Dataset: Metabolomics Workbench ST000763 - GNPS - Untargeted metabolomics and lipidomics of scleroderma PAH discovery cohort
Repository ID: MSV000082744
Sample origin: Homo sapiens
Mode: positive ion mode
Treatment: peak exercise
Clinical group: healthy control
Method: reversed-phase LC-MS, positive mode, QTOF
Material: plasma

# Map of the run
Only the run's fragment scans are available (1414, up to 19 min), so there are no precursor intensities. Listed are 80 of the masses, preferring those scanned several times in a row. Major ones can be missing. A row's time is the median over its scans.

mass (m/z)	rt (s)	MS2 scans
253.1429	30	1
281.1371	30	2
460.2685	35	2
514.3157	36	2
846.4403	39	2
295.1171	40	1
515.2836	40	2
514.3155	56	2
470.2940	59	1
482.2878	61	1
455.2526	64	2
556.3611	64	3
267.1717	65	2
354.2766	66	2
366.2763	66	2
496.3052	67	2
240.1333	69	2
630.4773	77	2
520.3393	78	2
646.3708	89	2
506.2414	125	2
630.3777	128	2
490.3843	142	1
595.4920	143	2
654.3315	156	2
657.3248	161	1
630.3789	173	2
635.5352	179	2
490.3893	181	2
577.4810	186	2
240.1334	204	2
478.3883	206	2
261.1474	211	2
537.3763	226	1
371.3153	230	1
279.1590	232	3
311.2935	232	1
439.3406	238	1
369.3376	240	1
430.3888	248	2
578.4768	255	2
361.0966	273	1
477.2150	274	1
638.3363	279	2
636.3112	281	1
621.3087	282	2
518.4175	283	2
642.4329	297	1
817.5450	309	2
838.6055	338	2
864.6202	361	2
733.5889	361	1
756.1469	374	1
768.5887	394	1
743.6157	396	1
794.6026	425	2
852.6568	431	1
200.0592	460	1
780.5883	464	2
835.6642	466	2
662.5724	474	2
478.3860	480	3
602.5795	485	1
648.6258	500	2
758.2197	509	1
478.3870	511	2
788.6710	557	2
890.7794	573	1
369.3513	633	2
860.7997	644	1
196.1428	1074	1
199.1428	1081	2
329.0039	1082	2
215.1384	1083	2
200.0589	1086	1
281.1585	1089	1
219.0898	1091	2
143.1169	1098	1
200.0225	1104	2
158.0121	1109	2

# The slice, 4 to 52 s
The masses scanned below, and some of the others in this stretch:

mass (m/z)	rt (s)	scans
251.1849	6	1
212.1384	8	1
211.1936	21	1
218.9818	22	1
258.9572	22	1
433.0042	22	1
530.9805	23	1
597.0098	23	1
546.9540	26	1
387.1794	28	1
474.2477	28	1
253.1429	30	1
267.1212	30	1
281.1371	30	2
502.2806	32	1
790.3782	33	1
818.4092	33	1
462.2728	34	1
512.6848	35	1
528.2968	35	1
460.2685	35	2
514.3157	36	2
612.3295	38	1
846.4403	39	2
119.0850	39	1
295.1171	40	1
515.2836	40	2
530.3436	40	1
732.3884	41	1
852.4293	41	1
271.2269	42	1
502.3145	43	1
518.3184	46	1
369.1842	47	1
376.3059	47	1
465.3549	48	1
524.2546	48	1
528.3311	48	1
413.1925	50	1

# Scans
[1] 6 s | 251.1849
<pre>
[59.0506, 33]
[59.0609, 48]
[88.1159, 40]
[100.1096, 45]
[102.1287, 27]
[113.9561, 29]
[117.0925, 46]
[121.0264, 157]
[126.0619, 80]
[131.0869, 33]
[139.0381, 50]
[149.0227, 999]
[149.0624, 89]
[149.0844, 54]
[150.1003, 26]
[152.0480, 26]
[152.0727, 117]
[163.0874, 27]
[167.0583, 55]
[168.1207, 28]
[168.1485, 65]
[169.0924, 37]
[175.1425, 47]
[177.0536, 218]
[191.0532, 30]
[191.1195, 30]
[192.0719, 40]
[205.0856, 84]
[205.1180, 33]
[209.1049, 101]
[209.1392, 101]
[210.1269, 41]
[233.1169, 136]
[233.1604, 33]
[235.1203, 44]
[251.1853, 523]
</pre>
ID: Ion formula probably C12H27O5+. This spectrum alone may not be enough to confirm it. Much of the strong signal is not assigned to this ion.

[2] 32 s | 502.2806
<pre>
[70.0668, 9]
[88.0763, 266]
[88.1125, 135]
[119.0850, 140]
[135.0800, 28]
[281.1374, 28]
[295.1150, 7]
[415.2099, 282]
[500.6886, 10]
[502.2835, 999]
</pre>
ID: Low-mass fragments fit 119.0850 C9H11+, 88.1125 C5H14N+, 88.0763 C4H10NO+. Candidate ion formulas, none certain: C28H40NO7+ 0.40.

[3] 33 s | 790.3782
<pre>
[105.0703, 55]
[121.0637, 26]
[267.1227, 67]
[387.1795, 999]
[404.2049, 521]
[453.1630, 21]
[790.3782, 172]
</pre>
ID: Ion formula probably C44H56NO12+. Another ion of the same compound would help confirm this. Confidence 0.63.
Assigned peaks: m/z 105.0703 C8H9+; m/z 267.1227 C14H19O5+; m/z 387.1795 C22H27O6+; m/z 404.2049 C22H30NO6+; m/z 790.3782 precursor

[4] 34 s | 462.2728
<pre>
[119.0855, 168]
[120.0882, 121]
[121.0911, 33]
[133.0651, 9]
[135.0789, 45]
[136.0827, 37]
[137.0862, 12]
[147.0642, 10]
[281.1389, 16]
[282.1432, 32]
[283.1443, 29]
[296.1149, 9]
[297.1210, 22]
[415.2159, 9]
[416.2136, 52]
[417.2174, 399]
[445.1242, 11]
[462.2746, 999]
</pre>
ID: Precursor loses C2H7N to 417.2174. Low-mass fragments fit 119.0855 C9H11+.

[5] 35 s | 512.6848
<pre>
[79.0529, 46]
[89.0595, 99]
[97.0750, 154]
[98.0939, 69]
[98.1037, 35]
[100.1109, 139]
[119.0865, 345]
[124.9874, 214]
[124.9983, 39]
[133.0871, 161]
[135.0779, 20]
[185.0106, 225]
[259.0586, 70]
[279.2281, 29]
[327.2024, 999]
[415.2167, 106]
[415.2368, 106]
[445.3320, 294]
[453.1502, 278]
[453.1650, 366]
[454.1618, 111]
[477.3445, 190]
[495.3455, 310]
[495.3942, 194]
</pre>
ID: Low-mass fragments fit 119.0865 C9H11+, 89.0595 C4H9O2+.

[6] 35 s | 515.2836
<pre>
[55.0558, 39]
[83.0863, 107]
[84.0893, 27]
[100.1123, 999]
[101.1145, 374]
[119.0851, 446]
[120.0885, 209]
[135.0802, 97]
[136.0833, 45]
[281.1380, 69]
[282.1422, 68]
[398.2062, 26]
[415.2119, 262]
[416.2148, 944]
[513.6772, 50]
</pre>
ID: Low-mass fragments fit 119.0851 C9H11+, 100.1123 C6H14N+, 83.0863 C6H11+.

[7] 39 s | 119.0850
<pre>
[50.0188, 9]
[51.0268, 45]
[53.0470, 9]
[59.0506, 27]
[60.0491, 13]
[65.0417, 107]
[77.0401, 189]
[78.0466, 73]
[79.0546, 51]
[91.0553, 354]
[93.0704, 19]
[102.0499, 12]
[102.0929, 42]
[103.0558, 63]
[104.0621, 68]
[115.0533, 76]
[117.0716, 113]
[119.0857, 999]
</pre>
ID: Ion formula probably C9H11+. May be an in-source fragment.

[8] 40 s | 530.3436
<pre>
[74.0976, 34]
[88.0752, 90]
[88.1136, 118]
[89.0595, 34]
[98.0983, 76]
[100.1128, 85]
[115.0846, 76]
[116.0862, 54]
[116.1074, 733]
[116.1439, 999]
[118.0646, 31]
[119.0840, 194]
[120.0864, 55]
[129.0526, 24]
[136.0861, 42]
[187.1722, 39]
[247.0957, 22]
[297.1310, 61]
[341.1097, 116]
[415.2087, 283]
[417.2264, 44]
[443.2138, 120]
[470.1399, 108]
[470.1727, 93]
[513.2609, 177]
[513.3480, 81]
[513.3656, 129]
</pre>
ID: Low-mass fragments fit 116.1439 C7H18N+, 100.1128 C6H14N+, 88.0752 C4H10NO+.

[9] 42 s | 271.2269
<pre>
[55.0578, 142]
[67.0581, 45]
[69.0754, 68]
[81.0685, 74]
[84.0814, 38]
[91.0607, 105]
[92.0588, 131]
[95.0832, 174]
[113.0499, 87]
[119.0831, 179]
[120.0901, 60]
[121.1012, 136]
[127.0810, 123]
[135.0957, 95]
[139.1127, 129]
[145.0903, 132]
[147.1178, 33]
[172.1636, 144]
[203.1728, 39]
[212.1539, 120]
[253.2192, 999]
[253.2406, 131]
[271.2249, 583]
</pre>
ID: Ion formula C16H31O3+; adduct and structure open. This scan alone may not settle the call.

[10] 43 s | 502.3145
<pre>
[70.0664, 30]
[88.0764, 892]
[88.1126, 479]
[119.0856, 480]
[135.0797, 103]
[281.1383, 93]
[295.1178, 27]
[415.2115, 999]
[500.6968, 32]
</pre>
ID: Candidate ion formulas, none certain: C29H44NO6+ 0.65. If C29H44NO6+: fragments: 415.2115 C24H31O6+, 281.1383 C15H21O5+, 135.0797 C9H11O+, 119.0856 C9H11+.

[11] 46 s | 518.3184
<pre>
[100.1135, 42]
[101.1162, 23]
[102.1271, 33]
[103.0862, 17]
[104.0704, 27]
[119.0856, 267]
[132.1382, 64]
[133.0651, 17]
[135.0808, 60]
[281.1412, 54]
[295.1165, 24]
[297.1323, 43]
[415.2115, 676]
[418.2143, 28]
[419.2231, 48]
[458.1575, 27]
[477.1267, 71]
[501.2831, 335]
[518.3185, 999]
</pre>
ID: Low-mass fragments fit 132.1382 C7H18NO+, 119.0856 C9H11+.

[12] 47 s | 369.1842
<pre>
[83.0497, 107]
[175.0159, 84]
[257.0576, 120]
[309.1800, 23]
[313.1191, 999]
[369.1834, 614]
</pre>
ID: Low-mass fragments fit 83.0497 C5H7O+. Candidate ion formulas, none certain: C19H30O5P+ 0.09.

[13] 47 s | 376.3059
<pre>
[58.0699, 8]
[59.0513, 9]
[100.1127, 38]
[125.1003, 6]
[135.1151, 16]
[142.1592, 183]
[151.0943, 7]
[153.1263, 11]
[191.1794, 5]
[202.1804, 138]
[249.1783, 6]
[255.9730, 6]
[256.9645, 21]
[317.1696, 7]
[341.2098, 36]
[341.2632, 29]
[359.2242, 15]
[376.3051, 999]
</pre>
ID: Candidate ion formulas, none certain: C20H42NO5+ 0.54. If C20H42NO5+: assigned ions: 202.1804 C11H24NO2+, 153.1263 C10H17O+.

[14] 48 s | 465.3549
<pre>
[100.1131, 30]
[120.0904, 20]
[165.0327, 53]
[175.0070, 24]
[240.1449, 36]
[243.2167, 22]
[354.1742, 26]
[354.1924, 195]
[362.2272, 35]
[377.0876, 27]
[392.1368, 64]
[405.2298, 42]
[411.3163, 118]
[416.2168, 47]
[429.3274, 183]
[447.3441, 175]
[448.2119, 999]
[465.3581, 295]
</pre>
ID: Ion formula probably C28H49O5+. This scan alone may not settle the call.

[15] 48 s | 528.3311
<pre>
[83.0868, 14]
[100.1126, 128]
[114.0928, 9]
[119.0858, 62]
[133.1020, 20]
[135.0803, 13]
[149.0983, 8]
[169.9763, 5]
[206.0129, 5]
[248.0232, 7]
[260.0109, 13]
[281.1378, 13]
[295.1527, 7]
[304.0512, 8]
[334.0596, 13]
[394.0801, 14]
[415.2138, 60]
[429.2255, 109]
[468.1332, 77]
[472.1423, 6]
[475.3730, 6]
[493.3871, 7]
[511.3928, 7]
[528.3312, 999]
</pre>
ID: Low-mass fragments fit 133.1020 C10H13+, 119.0858 C9H11+, 100.1126 C6H14N+.

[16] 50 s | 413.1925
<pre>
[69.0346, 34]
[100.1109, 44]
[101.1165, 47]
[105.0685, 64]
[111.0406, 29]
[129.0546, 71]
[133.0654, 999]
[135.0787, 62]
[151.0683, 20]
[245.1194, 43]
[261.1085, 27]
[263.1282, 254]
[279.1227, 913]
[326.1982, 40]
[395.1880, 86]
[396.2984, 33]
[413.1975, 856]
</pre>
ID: Ion C24H29O6+, likely [M+H]+ of C24H28O6; structure open. Confidence 0.89.
Assigned peaks: m/z 129.0546 C6H9O3+; m/z 133.0654 C9H9O+; m/z 263.1282 C15H19O4+ (C9H10O2 lost); m/z 279.1227 C15H19O5+ (C9H10O lost); m/z 395.1880 C24H27O5+ (H2O lost); m/z 413.1975 precursor

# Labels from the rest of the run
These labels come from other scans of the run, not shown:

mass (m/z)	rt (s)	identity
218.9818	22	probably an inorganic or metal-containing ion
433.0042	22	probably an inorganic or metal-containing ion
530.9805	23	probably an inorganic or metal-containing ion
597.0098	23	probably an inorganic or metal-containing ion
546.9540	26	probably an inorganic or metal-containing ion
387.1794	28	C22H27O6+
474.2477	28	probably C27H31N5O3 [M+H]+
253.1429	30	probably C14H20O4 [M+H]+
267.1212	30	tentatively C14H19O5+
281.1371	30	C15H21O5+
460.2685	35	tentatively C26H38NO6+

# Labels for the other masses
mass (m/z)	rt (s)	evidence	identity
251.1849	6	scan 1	tentatively C12H27O5+ (the spectrum may be mixed)
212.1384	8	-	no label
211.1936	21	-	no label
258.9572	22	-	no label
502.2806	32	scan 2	no label
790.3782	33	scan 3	tentatively C44H56NO12+
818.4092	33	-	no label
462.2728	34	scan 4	no label
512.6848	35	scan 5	no label
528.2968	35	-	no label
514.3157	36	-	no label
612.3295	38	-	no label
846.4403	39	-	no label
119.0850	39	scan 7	tentatively C9H11+
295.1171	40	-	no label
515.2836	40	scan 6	no label
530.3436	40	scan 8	no label
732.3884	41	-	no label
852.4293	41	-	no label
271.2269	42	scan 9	probably C16H31O3+
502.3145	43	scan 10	no label
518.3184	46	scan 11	no label
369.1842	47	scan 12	no label
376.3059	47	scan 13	no label
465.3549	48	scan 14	tentatively C28H49O5+
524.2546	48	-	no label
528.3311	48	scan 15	no label
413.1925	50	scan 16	probably C24H28O6 [M+H]+